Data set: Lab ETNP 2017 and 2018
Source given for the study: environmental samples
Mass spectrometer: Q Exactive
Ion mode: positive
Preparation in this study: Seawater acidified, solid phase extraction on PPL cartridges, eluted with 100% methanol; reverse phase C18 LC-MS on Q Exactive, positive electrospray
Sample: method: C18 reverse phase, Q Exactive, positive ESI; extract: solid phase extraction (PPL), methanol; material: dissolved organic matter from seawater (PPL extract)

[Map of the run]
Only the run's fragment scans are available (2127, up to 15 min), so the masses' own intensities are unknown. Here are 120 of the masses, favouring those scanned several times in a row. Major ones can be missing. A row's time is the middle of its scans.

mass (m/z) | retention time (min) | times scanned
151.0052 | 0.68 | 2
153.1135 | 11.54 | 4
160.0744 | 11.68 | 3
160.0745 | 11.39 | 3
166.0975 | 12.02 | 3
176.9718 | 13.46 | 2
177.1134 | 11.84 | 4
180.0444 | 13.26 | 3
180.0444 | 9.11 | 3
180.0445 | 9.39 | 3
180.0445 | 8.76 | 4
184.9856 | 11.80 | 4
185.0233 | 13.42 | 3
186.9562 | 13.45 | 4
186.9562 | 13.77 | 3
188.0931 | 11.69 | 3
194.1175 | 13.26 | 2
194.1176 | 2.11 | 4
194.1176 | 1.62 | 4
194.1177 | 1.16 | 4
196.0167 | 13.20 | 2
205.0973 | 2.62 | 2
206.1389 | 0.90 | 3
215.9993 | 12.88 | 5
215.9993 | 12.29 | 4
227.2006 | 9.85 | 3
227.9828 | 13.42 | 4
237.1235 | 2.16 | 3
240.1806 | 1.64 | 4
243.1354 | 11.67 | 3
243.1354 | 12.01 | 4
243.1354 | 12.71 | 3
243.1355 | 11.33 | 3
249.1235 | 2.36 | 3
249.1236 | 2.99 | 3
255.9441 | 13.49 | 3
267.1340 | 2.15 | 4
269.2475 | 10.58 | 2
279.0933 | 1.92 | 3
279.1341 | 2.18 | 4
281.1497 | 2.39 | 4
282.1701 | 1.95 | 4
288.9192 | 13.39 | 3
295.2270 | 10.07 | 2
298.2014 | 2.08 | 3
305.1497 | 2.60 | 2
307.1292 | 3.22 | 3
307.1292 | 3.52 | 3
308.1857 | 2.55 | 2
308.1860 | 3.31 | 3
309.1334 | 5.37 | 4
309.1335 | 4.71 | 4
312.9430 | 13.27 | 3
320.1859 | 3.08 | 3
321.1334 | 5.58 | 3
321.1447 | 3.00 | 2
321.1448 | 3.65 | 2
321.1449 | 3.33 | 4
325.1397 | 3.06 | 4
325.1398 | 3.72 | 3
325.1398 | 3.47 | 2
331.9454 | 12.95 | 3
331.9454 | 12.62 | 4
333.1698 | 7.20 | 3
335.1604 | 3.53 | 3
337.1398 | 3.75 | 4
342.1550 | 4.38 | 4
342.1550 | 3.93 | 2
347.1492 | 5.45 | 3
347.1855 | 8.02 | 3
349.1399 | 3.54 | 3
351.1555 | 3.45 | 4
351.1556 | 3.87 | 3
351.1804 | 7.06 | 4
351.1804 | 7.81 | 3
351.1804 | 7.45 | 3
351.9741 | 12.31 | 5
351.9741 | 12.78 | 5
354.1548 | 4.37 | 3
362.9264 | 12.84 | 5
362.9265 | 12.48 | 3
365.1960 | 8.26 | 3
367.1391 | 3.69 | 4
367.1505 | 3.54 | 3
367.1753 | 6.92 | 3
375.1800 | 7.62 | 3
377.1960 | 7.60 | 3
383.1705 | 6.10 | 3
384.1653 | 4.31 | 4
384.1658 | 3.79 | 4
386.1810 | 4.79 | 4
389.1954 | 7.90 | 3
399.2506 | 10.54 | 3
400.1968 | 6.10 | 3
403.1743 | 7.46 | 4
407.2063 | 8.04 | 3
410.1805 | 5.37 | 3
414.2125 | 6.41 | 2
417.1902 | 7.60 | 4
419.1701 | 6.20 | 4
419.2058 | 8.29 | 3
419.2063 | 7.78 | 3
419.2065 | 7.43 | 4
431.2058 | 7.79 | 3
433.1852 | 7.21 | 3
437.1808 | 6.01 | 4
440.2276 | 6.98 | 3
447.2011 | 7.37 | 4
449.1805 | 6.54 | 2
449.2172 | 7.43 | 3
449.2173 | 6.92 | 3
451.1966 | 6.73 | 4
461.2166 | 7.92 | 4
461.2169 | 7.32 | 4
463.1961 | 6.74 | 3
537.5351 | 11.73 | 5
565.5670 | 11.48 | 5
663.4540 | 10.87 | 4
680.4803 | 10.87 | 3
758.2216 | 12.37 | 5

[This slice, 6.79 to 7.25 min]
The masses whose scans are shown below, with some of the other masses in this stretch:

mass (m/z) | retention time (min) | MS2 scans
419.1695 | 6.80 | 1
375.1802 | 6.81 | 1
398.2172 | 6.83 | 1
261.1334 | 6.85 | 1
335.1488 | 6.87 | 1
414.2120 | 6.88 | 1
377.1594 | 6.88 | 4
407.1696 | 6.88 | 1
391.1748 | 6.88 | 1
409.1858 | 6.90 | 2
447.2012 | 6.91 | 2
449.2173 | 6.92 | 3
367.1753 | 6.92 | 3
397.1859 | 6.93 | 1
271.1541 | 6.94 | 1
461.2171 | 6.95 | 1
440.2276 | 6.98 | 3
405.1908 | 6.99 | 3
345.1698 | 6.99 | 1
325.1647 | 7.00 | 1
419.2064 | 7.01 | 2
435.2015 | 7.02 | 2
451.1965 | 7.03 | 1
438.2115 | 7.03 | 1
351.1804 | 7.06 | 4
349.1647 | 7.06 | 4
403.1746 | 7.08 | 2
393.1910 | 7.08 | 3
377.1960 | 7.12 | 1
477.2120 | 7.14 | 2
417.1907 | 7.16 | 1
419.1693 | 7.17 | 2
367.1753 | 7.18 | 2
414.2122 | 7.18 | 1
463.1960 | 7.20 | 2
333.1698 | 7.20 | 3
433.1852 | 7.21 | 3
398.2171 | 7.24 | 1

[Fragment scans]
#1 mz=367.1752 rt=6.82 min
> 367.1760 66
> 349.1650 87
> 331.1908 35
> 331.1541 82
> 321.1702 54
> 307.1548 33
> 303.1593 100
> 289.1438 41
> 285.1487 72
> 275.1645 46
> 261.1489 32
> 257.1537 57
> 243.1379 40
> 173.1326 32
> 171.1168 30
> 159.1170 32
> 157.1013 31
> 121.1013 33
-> Composition C19H27O7+; not identified further.
Assigned peaks:
  m/z 121.1013 C9H13+
  m/z 157.1013 C12H13+
  m/z 159.1170 C12H15+
  m/z 171.1168 C13H15+
  m/z 173.1326 C13H17+
  m/z 243.1379 C16H19O2+
  m/z 257.1537 C17H21O2+
  m/z 261.1489 C16H21O3+
  m/z 275.1645 C17H23O3+ loss of C2H4O4
  m/z 285.1487 C18H21O3+
  m/z 289.1438 C17H21O4+ loss of C2H6O3
  m/z 303.1593 C18H23O4+ loss of CH2O2 + H2O
  m/z 307.1548 C17H23O5+ loss of C2H4O2
  m/z 321.1702 C18H25O5+ loss of CH2O2
  m/z 331.1541 C19H23O5+ loss of 2 H2O
  m/z 349.1650 C19H25O6+ loss of H2O
  m/z 367.1760 C19H27O7+ precursor

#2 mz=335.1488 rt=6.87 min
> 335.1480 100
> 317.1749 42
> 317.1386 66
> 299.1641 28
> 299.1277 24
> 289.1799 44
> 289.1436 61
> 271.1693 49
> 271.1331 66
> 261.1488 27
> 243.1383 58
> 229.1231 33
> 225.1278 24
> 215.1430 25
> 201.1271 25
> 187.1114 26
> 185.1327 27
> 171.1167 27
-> Composition C18H23O6+; not identified further.
Assigned peaks:
  m/z 171.1167 C13H15+
  m/z 185.1327 C14H17+
  m/z 187.1114 C13H15O+
  m/z 201.1271 C14H17O+
  m/z 215.1430 C15H19O+
  m/z 225.1278 C16H17O+
  m/z 229.1231 C15H17O2+
  m/z 243.1383 C16H19O2+ loss of C2H4O4
  m/z 261.1488 C16H21O3+ loss of C2H2O3
  m/z 271.1331 C17H19O3+ loss of CH2O2 + H2O
  m/z 289.1436 C17H21O4+ loss of CH2O2
  m/z 299.1277 C18H19O4+ loss of 2 H2O
  m/z 317.1386 C18H21O5+ loss of H2O
  m/z 335.1480 C18H23O6+ precursor

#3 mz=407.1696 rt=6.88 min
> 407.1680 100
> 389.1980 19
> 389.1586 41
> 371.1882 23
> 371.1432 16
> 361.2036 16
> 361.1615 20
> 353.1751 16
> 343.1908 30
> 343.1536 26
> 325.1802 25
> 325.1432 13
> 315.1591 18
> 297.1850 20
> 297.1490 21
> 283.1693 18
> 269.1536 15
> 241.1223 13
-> Ion C21H27O8+, likely [M+H]+ of C21H26O8; structure open.
Assigned peaks:
  m/z 241.1223 C16H17O2+
  m/z 269.1536 C18H21O2+
  m/z 283.1693 C19H23O2+
  m/z 297.1490 C19H21O3+
  m/z 315.1591 C19H23O4+ loss of C2H4O4
  m/z 325.1432 C20H21O4+
  m/z 343.1536 C20H23O5+ loss of CH2O2 + H2O
  m/z 389.1586 C21H25O7+ loss of H2O
  m/z 407.1680 C21H27O8+ precursor

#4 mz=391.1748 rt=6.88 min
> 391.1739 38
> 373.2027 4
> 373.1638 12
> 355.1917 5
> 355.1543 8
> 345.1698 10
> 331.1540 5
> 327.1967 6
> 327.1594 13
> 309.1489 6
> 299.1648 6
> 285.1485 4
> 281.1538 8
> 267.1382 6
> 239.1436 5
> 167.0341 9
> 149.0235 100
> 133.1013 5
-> Composition C21H27O7+; not identified further.
Assigned peaks:
  m/z 133.1013 C10H13+
  m/z 149.0235 C8H5O3+
  m/z 167.0341 C8H7O4+
  m/z 239.1436 C17H19O+
  m/z 267.1382 C18H19O2+
  m/z 281.1538 C19H21O2+
  m/z 285.1485 C18H21O3+
  m/z 299.1648 C19H23O3+ loss of C2H4O4
  m/z 309.1489 C20H21O3+
  m/z 327.1594 C20H23O4+ loss of CH2O2 + H2O
  m/z 331.1540 C19H23O5+ loss of C2H4O2
  m/z 345.1698 C20H25O5+ loss of CH2O2
  m/z 355.1543 C21H23O5+ loss of 2 H2O
  m/z 373.1638 C21H25O6+ loss of H2O
  m/z 391.1739 C21H27O7+ precursor

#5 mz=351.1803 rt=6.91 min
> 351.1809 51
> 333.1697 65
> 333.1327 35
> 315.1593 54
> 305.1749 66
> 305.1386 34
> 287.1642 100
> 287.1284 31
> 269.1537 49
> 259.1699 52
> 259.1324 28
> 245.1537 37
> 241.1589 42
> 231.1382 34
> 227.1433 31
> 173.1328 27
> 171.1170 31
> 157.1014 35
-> Composition C19H27O6+; not identified further.
Assigned peaks:
  m/z 157.1014 C12H13+
  m/z 171.1170 C13H15+
  m/z 173.1328 C13H17+
  m/z 227.1433 C16H19O+
  m/z 231.1382 C15H19O2+
  m/z 241.1589 C17H21O+
  m/z 245.1537 C16H21O2+
  m/z 259.1324 C16H19O3+ loss of C3H8O3
  m/z 259.1699 C17H23O2+ loss of C2H4O4
  m/z 269.1537 C18H21O2+
  m/z 287.1284 C17H19O4+
  m/z 287.1642 C18H23O3+ loss of CH2O2 + H2O
  m/z 305.1386 C17H21O5+ loss of C2H6O
  m/z 305.1749 C18H25O4+ loss of CH2O2
  m/z 315.1593 C19H23O4+ loss of 2 H2O
  m/z 333.1697 C19H25O5+ loss of H2O
  m/z 351.1809 C19H27O6+ precursor

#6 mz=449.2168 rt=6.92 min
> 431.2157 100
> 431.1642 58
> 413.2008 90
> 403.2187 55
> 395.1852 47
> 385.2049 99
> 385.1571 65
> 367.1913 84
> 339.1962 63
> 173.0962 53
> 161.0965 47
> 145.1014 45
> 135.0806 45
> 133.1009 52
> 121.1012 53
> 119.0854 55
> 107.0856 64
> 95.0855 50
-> Ion formula probably C24H33O8+.
Assigned peaks:
  m/z 95.0855 C7H11+
  m/z 107.0856 C8H11+
  m/z 119.0854 C9H11+
  m/z 121.1012 C9H13+
  m/z 133.1009 C10H13+
  m/z 135.0806 C9H11O+
  m/z 145.1014 C11H13+
  m/z 161.0965 C11H13O+
  m/z 173.0962 C12H13O+
  m/z 339.1962 C22H27O3+
  m/z 367.1913 C23H27O4+
  m/z 395.1852 C24H27O5+ loss of 3 H2O

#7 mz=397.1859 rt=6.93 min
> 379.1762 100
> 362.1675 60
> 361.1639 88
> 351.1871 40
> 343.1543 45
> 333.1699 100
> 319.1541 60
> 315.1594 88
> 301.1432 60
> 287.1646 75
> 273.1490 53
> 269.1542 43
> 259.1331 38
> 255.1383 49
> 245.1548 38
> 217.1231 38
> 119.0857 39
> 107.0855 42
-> Composition C20H29O8+; not identified further.
Assigned peaks:
  m/z 107.0855 C8H11+
  m/z 119.0857 C9H11+
  m/z 217.1231 C14H17O2+
  m/z 255.1383 C17H19O2+
  m/z 259.1331 C16H19O3+
  m/z 269.1542 C18H21O2+
  m/z 273.1490 C17H21O3+
  m/z 287.1646 C18H23O3+
  m/z 301.1432 C18H21O4+
  m/z 315.1594 C19H23O4+
  m/z 319.1541 C18H23O5+ loss of C2H6O3
  m/z 333.1699 C19H25O5+ loss of CH2O2 + H2O
  m/z 343.1543 C20H23O5+ loss of 3 H2O
  m/z 361.1639 C20H25O6+ loss of 2 H2O
  m/z 379.1762 C20H27O7+ loss of H2O

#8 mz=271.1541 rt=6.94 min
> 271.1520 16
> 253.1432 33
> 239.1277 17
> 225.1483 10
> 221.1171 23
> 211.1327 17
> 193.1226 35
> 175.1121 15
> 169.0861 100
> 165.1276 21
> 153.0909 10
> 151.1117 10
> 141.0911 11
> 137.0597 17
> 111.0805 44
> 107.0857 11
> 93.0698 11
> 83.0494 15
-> Composition C14H23O5+; not identified further.
Assigned peaks:
  m/z 83.0494 C5H7O+
  m/z 93.0698 C7H9+
  m/z 107.0857 C8H11+
  m/z 111.0805 C7H11O+
  m/z 137.0597 C8H9O2+
  m/z 141.0911 C8H13O2+
  m/z 151.1117 C10H15O+
  m/z 153.0909 C9H13O2+
  m/z 165.1276 C11H17O+
  m/z 169.0861 C9H13O3+
  m/z 175.1121 C12H15O+
  m/z 193.1226 C12H17O2+ loss of C2H6O3
  m/z 211.1327 C12H19O3+ loss of C2H4O2
  m/z 221.1171 C13H17O3+
  m/z 225.1483 C13H21O3+ loss of CH2O2
  m/z 239.1277 C13H19O4+ loss of CH4O
  m/z 253.1432 C14H21O4+ loss of H2O
  m/z 271.1520 C14H23O5+ precursor

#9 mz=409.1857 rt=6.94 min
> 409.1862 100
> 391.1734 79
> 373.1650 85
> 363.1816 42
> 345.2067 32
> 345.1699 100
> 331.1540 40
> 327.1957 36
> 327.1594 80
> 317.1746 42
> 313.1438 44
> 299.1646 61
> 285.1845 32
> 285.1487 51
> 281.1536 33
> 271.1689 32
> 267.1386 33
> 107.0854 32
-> Composition C21H29O8+; not identified further. Likely class: Prenol lipids.
Assigned peaks:
  m/z 107.0854 C8H11+
  m/z 267.1386 C18H19O2+
  m/z 271.1689 C18H23O2+
  m/z 281.1536 C19H21O2+
  m/z 285.1487 C18H21O3+
  m/z 285.1845 C19H25O2+
  m/z 299.1646 C19H23O3+
  m/z 313.1438 C19H21O4+
  m/z 317.1746 C19H25O4+ loss of C2H4O4
  m/z 327.1594 C20H23O4+
  m/z 331.1540 C19H23O5+ loss of C2H6O3
  m/z 345.1699 C20H25O5+ loss of CH2O2 + H2O
  m/z 363.1816 C20H27O6+ loss of CH2O2
  m/z 373.1650 C21H25O6+ loss of 2 H2O
  m/z 409.1862 C21H29O8+ precursor

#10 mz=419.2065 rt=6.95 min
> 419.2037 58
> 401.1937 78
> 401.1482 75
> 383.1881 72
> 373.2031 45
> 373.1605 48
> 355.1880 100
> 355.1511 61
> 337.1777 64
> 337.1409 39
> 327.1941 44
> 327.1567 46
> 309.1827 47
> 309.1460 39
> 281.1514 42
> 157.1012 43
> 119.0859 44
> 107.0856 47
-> Composition C23H31O7+; not identified further. This scan alone may not settle the call.

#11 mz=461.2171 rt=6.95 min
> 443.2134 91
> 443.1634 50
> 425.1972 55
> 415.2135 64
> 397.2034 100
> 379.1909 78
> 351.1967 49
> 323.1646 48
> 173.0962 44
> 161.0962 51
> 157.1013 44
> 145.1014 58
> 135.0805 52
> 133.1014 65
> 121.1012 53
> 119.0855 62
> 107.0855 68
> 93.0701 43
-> Ion C25H33O8+, likely [M+H]+ of C25H32O8; structure open.
Assigned peaks:
  m/z 93.0701 C7H9+
  m/z 107.0855 C8H11+
  m/z 119.0855 C9H11+
  m/z 121.1012 C9H13+
  m/z 133.1014 C10H13+
  m/z 135.0805 C9H11O+
  m/z 145.1014 C11H13+
  m/z 157.1013 C12H13+
  m/z 161.0962 C11H13O+
  m/z 173.0962 C12H13O+
  m/z 323.1646 C21H23O3+
  m/z 351.1967 C23H27O3+
  m/z 379.1909 C24H27O4+
  m/z 425.1972 C25H29O6+ loss of 2 H2O

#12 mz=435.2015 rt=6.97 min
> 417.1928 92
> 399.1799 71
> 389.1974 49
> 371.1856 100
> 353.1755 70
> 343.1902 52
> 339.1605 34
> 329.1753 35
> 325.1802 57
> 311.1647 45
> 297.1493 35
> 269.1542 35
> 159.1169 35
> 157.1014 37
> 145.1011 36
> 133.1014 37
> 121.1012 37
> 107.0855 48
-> Ion C23H31O8+, likely [M+H]+ of C23H30O8; structure open.
Assigned peaks:
  m/z 107.0855 C8H11+
  m/z 121.1012 C9H13+
  m/z 133.1014 C10H13+
  m/z 145.1011 C11H13+
  m/z 157.1014 C12H13+
  m/z 159.1169 C12H15+
  m/z 269.1542 C18H21O2+
  m/z 297.1493 C19H21O3+
  m/z 311.1647 C20H23O3+
  m/z 325.1802 C21H25O3+
  m/z 329.1753 C20H25O4+
  m/z 339.1605 C21H23O4+
  m/z 343.1902 C21H27O4+ loss of C2H4O4
  m/z 353.1755 C22H25O4+
  m/z 371.1856 C22H27O5+ loss of CH2O2 + H2O
  m/z 389.1974 C22H29O6+ loss of CH2O2
  m/z 399.1799 C23H27O6+ loss of 2 H2O

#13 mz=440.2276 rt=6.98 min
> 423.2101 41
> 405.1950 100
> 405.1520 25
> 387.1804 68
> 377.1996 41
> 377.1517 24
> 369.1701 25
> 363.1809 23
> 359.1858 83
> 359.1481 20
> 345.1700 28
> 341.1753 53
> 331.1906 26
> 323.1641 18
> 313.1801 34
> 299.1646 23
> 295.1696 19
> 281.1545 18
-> Ion C22H34NO8+, likely [M+NH4]+ of C22H30O8; structure open.
Assigned peaks:
  m/z 281.1545 C19H21O2+
  m/z 295.1696 C20H23O2+
  m/z 299.1646 C19H23O3+
  m/z 313.1801 C20H25O3+
  m/z 323.1641 C21H23O3+
  m/z 331.1906 C20H27O4+
  m/z 341.1753 C21H25O4+
  m/z 345.1700 C20H25O5+
  m/z 359.1481 C20H23O6+
  m/z 359.1858 C21H27O5+
  m/z 363.1809 C20H27O6+ loss of C2H7NO2
  m/z 369.1701 C22H25O5+
  m/z 387.1804 C22H27O6+ loss of 2 H2O + NH3

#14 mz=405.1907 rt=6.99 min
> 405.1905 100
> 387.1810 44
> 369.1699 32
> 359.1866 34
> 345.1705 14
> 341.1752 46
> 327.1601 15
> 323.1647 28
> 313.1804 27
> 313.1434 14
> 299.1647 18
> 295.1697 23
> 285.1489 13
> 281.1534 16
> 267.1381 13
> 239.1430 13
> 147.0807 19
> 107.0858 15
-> Composition C22H29O7+; not identified further.
Assigned peaks:
  m/z 107.0858 C8H11+
  m/z 147.0807 C10H11O+
  m/z 239.1430 C17H19O+
  m/z 267.1381 C18H19O2+
  m/z 281.1534 C19H21O2+
  m/z 285.1489 C18H21O3+
  m/z 295.1697 C20H23O2+
  m/z 299.1647 C19H23O3+
  m/z 313.1434 C19H21O4+ loss of C3H8O3
  m/z 313.1804 C20H25O3+ loss of C2H4O4
  m/z 323.1647 C21H23O3+
  m/z 327.1601 C20H23O4+ loss of C2H6O3
  m/z 341.1752 C21H25O4+ loss of CH2O2 + H2O
  m/z 345.1705 C20H25O5+ loss of C2H4O2
  m/z 359.1866 C21H27O5+ loss of CH2O2
  m/z 369.1699 C22H25O5+ loss of 2 H2O
  m/z 387.1810 C22H27O6+ loss of H2O
  m/z 405.1905 C22H29O7+ precursor

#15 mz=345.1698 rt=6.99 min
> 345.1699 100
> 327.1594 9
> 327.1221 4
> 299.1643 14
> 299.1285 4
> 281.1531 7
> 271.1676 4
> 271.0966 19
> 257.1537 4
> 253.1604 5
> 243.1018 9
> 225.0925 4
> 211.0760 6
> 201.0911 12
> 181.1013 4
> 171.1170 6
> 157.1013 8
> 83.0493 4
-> Composition C20H25O5+; not identified further.
Assigned peaks:
  m/z 83.0493 C5H7O+
  m/z 157.1013 C12H13+
  m/z 171.1170 C13H15+
  m/z 181.1013 C14H13+
  m/z 201.0911 C13H13O2+
  m/z 211.0760 C14H11O2+
  m/z 243.1018 C15H15O3+
  m/z 257.1537 C17H21O2+ loss of C3H4O3
  m/z 271.0966 C16H15O4+ loss of C4H10O
  m/z 281.1531 C19H21O2+ loss of CH2O2 + H2O
  m/z 299.1285 C18H19O4+ loss of C2H6O
  m/z 299.1643 C19H23O3+ loss of CH2O2
  m/z 327.1594 C20H23O4+ loss of H2O
  m/z 345.1699 C20H25O5+ precursor

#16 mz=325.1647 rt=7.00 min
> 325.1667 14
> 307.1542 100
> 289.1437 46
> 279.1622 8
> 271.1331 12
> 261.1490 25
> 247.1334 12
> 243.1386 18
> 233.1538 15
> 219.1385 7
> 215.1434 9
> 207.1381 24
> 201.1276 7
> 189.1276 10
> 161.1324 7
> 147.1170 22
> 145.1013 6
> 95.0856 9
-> Ion C17H25O6+, likely [M+H]+ of C17H24O6; structure open.
Assigned peaks:
  m/z 95.0856 C7H11+
  m/z 145.1013 C11H13+
  m/z 147.1170 C11H15+
  m/z 161.1324 C12H17+
  m/z 189.1276 C13H17O+
  m/z 201.1276 C14H17O+
  m/z 207.1381 C13H19O2+
  m/z 215.1434 C15H19O+
  m/z 219.1385 C14H19O2+
  m/z 233.1538 C15H21O2+ loss of C2H4O4
  m/z 243.1386 C16H19O2+
  m/z 247.1334 C15H19O3+ loss of C2H6O3
  m/z 261.1490 C16H21O3+ loss of CH2O2 + H2O
  m/z 271.1331 C17H19O3+ loss of 3 H2O
  m/z 289.1437 C17H21O4+ loss of 2 H2O
  m/z 307.1542 C17H23O5+ loss of H2O
  m/z 325.1667 C17H25O6+ precursor

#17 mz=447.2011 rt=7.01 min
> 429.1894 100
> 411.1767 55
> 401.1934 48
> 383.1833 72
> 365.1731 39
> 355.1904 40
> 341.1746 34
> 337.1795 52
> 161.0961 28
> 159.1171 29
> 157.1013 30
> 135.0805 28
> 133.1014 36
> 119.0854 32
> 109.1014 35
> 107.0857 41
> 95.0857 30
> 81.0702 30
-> Low-mass fragments fit 159.1171 C12H15+, 157.1013 C12H13+, 135.0805 C9H11O+, 133.1014 C10H13+, 119.0854 C9H11+, 109.1014 C8H13+, 107.0857 C8H11+, 95.0857 C7H11+, 81.0702 C6H9+.

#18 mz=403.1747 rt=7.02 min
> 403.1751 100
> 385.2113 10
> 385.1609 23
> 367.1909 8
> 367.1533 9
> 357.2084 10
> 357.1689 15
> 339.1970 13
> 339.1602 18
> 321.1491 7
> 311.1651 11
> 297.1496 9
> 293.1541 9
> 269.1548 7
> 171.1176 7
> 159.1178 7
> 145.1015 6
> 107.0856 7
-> Ion formula probably C22H27O7+. This scan alone may not settle the call.
Assigned peaks:
  m/z 107.0856 C8H11+
  m/z 145.1015 C11H13+
  m/z 159.1178 C12H15+
  m/z 171.1176 C13H15+
  m/z 269.1548 C18H21O2+
  m/z 293.1541 C20H21O2+
  m/z 297.1496 C19H21O3+
  m/z 311.1651 C20H23O3+ loss of C2H4O4
  m/z 321.1491 C21H21O3+
  m/z 339.1602 C21H23O4+ loss of CH2O2 + H2O
  m/z 357.1689 C21H25O5+ loss of CH2O2
  m/z 367.1533 C22H23O5+ loss of 2 H2O
  m/z 403.1751 C22H27O7+ precursor

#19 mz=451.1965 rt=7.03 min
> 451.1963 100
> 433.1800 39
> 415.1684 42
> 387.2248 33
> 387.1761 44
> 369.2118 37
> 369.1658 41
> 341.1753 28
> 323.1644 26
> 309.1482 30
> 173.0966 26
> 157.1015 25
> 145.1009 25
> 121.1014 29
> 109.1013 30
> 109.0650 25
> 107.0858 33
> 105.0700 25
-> Ion C23H31O9+, likely [M+H]+ of C23H30O9; structure open.
Assigned peaks:
  m/z 105.0700 C8H9+
  m/z 107.0858 C8H11+
  m/z 109.0650 C7H9O+
  m/z 109.1013 C8H13+
  m/z 121.1014 C9H13+
  m/z 145.1009 C11H13+
  m/z 157.1015 C12H13+
  m/z 173.0966 C12H13O+
  m/z 309.1482 C20H21O3+
  m/z 323.1644 C21H23O3+
  m/z 341.1753 C21H25O4+
  m/z 451.1963 C23H31O9+ precursor

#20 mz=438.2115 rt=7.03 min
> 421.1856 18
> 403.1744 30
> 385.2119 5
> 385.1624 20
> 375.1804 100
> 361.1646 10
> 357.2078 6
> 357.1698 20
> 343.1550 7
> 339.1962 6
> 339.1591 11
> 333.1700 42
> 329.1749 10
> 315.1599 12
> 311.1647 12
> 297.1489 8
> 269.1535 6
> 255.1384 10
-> Ion C22H32NO8+, likely [M+NH4]+ of C22H28O8; structure open.
Assigned peaks:
  m/z 255.1384 C17H19O2+
  m/z 269.1535 C18H21O2+
  m/z 297.1489 C19H21O3+
  m/z 311.1647 C20H23O3+
  m/z 315.1599 C19H23O4+
  m/z 329.1749 C20H25O4+
  m/z 333.1700 C19H25O5+
  m/z 339.1591 C21H23O4+
  m/z 343.1550 C20H23O5+
  m/z 357.1698 C21H25O5+
  m/z 361.1646 C20H25O6+ loss of C2H7NO2
  m/z 375.1804 C21H27O6+ loss of CH5NO2
  m/z 403.1744 C22H27O7+ loss of H2O + NH3
  m/z 421.1856 C22H29O8+ loss of NH3

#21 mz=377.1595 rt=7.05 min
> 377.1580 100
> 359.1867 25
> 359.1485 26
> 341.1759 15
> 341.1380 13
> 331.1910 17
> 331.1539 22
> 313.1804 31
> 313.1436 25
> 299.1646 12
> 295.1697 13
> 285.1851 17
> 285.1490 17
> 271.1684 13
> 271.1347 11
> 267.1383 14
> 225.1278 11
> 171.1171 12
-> Composition C20H25O7+; not identified further.
Assigned peaks:
  m/z 171.1171 C13H15+
  m/z 225.1278 C16H17O+
  m/z 267.1383 C18H19O2+
  m/z 285.1490 C18H21O3+ loss of C2H4O4
  m/z 299.1646 C19H23O3+ loss of CH2O4
  m/z 313.1436 C19H21O4+ loss of CH2O2 + H2O
  m/z 331.1539 C19H23O5+ loss of CH2O2
  m/z 341.1380 C20H21O5+ loss of 2 H2O
  m/z 359.1485 C20H23O6+ loss of H2O
  m/z 377.1580 C20H25O7+ precursor

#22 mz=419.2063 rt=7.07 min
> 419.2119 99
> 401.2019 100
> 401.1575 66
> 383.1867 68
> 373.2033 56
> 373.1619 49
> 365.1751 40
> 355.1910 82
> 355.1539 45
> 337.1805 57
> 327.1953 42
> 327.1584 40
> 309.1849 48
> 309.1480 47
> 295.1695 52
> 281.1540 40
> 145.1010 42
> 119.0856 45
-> Ion formula probably C23H31O7+.
Assigned peaks:
  m/z 119.0856 C9H11+
  m/z 145.1010 C11H13+
  m/z 281.1540 C19H21O2+
  m/z 295.1695 C20H23O2+
  m/z 309.1480 C20H21O3+
  m/z 309.1849 C21H25O2+
  m/z 327.1584 C20H23O4+ loss of C3H8O3
  m/z 327.1953 C21H27O3+ loss of C2H4O4
  m/z 337.1805 C22H25O3+
  m/z 355.1539 C21H23O5+
  m/z 355.1910 C22H27O4+ loss of CH2O2 + H2O
  m/z 365.1751 C23H25O4+ loss of 3 H2O
  m/z 383.1867 C23H27O5+ loss of 2 H2O

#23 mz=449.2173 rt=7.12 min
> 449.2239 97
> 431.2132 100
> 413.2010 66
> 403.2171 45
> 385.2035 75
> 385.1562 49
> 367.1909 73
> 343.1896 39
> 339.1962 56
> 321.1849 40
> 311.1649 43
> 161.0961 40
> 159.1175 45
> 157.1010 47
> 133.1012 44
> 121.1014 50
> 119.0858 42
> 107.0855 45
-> Composition C24H33O8+; not identified further.
Assigned peaks:
  m/z 107.0855 C8H11+
  m/z 119.0858 C9H11+
  m/z 121.1014 C9H13+
  m/z 133.1012 C10H13+
  m/z 157.1010 C12H13+
  m/z 159.1175 C12H15+
  m/z 161.0961 C11H13O+
  m/z 311.1649 C20H23O3+
  m/z 321.1849 C22H25O2+
  m/z 339.1962 C22H27O3+
  m/z 343.1896 C21H27O4+
  m/z 367.1909 C23H27O4+

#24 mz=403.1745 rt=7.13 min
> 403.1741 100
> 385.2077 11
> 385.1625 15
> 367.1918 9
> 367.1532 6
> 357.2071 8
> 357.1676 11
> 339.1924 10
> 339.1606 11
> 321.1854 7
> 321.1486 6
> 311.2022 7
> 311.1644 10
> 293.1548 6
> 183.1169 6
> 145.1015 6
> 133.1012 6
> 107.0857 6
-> Elutes with scan 20, and together they fit one molecule, C22H28O8, as [M+NH4]+ there and [M+H-H2O]+ here. The ion is then C22H27O7+.
Assigned peaks:
  m/z 107.0857 C8H11+
  m/z 133.1012 C10H13+
  m/z 145.1015 C11H13+
  m/z 183.1169 C14H15+
  m/z 293.1548 C20H21O2+
  m/z 311.1644 C20H23O3+ loss of C2H4O4
  m/z 321.1486 C21H21O3+
  m/z 367.1532 C22H23O5+ loss of 2 H2O
  m/z 403.1741 C22H27O7+ precursor

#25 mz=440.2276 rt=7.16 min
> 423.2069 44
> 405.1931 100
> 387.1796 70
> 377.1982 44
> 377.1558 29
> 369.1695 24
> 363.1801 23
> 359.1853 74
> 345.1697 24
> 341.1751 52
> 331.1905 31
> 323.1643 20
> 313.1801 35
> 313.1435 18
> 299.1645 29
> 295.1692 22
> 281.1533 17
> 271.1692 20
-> Ion C22H34NO8+, likely [M+NH4]+ of C22H30O8; structure open.
Assigned peaks:
  m/z 271.1692 C18H23O2+
  m/z 281.1533 C19H21O2+
  m/z 295.1692 C20H23O2+
  m/z 299.1645 C19H23O3+
  m/z 313.1435 C19H21O4+
  m/z 313.1801 C20H25O3+
  m/z 323.1643 C21H23O3+
  m/z 331.1905 C20H27O4+
  m/z 341.1751 C21H25O4+
  m/z 345.1697 C20H25O5+
  m/z 359.1853 C21H27O5+
  m/z 363.1801 C20H27O6+ loss of C2H7NO2
  m/z 369.1695 C22H25O5+
  m/z 387.1796 C22H27O6+ loss of 2 H2O + NH3

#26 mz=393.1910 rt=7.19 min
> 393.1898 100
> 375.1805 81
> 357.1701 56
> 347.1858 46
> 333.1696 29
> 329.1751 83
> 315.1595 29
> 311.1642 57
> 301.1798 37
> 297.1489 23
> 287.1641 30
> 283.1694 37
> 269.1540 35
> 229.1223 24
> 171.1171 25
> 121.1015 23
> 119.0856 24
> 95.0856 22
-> Ion C21H29O7+, likely [M+H]+ of C21H28O7; structure open. Likely class: Prenol lipids.
Assigned peaks:
  m/z 95.0856 C7H11+
  m/z 119.0856 C9H11+
  m/z 121.1015 C9H13+
  m/z 171.1171 C13H15+
  m/z 229.1223 C15H17O2+
  m/z 269.1540 C18H21O2+
  m/z 283.1694 C19H23O2+
  m/z 287.1641 C18H23O3+
  m/z 297.1489 C19H21O3+
  m/z 301.1798 C19H25O3+ loss of C2H4O4
  m/z 311.1642 C20H23O3+
  m/z 315.1595 C19H23O4+ loss of C2H6O3
  m/z 329.1751 C20H25O4+ loss of CH2O2 + H2O
  m/z 333.1696 C19H25O5+ loss of C2H4O2
  m/z 347.1858 C20H27O5+ loss of CH2O2
  m/z 357.1701 C21H25O5+ loss of 2 H2O
  m/z 375.1805 C21H27O6+ loss of H2O
  m/z 393.1898 C21H29O7+ precursor

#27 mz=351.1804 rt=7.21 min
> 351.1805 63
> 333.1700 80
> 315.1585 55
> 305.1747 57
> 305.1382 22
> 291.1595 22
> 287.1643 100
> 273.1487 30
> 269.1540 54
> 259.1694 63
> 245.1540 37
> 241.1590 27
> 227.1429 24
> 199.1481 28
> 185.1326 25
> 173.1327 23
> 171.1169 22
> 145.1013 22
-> Composition C19H27O6+; not identified further.
Assigned peaks:
  m/z 145.1013 C11H13+
  m/z 171.1169 C13H15+
  m/z 173.1327 C13H17+
  m/z 185.1326 C14H17+
  m/z 199.1481 C15H19+
  m/z 227.1429 C16H19O+
  m/z 241.1590 C17H21O+
  m/z 245.1540 C16H21O2+
  m/z 259.1694 C17H23O2+ loss of C2H4O4
  m/z 269.1540 C18H21O2+
  m/z 273.1487 C17H21O3+ loss of C2H6O3
  m/z 287.1643 C18H23O3+ loss of CH2O2 + H2O
  m/z 291.1595 C17H23O4+ loss of C2H4O2
  m/z 305.1382 C17H21O5+ loss of C2H6O
  m/z 305.1747 C18H25O4+ loss of CH2O2
  m/z 315.1585 C19H23O4+ loss of 2 H2O
  m/z 333.1700 C19H25O5+ loss of H2O
  m/z 351.1805 C19H27O6+ precursor

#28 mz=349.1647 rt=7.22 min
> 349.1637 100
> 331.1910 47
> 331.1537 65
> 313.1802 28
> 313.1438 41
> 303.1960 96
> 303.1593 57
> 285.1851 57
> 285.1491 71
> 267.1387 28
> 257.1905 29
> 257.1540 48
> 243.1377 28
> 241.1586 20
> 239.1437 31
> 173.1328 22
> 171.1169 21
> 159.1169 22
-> Ion C19H25O6+, likely [M+H]+ of C19H24O6; structure open.
Assigned peaks:
  m/z 159.1169 C12H15+
  m/z 171.1169 C13H15+
  m/z 173.1328 C13H17+
  m/z 239.1437 C17H19O+
  m/z 241.1586 C17H21O+
  m/z 243.1377 C16H19O2+
  m/z 257.1540 C17H21O2+ loss of C2H4O4
  m/z 267.1387 C18H19O2+
  m/z 285.1491 C18H21O3+ loss of CH2O2 + H2O
  m/z 303.1593 C18H23O4+ loss of CH2O2
  m/z 313.1438 C19H21O4+ loss of 2 H2O
  m/z 331.1537 C19H23O5+ loss of H2O
  m/z 349.1637 C19H25O6+ precursor

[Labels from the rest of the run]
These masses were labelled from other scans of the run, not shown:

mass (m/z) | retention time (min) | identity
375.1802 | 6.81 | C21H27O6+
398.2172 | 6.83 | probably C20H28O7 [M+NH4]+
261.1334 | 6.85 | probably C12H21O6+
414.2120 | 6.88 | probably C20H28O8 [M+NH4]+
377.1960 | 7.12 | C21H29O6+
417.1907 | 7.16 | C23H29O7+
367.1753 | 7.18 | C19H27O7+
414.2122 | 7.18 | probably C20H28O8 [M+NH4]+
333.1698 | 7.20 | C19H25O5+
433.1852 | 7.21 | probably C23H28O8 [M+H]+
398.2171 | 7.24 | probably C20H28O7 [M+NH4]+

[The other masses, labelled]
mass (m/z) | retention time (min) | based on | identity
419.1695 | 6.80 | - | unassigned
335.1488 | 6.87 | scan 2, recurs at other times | C18H23O6+ (perhaps background, or a peak's tail)
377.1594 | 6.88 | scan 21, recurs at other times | C20H25O7+ (perhaps background, or a peak's tail)
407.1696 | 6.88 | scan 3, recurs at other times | probably C21H26O8 [M+H]+ (perhaps background, or a peak's tail)
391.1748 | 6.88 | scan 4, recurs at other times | C21H27O7+ (perhaps background, or a peak's tail)
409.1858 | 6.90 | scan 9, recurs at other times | C21H29O8+ (perhaps background, or a peak's tail)
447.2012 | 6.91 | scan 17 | unassigned
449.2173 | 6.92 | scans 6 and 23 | tentatively C24H33O8+
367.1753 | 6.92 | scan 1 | C19H27O7+
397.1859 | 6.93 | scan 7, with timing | probably [M+H]+ of the molecule that gives 414.2120 (C20H28O8)
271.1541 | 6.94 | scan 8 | C14H23O5+
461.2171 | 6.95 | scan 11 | probably C25H32O8 [M+H]+
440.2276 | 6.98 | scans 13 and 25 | probably C22H30O8 [M+NH4]+
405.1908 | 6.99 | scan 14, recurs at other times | C22H29O7+ (perhaps background, or a peak's tail)
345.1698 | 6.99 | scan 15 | C20H25O5+
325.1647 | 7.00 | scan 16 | probably C17H24O6 [M+H]+
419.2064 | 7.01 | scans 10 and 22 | probably C23H31O7+
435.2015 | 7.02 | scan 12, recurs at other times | probably C23H30O8 [M+H]+ (perhaps background, or a peak's tail)
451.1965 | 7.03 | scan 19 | probably C23H30O9 [M+H]+
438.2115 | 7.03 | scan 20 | probably C22H28O8 [M+NH4]+
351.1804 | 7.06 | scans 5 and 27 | C19H27O6+
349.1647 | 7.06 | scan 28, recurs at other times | probably C19H24O6 [M+H]+ (perhaps background, or a peak's tail)
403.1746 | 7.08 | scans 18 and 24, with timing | probably [M+H-H2O]+ of the molecule that gives 438.2115 (C22H28O8)
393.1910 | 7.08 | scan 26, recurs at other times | probably C21H28O7 [M+H]+ (perhaps background, or a peak's tail)
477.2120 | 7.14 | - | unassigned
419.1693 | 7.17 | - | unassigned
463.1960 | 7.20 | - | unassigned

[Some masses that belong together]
- At 6.88 min, 2 masses probably come from one molecule, C20H28O8: 414.2120 [M+NH4]+ and 397.1859 [M+H]+.
- At 7.03 min, 2 masses probably come from one molecule, C22H28O8: 438.2115 [M+NH4]+ and 403.1746 [M+H-H2O]+.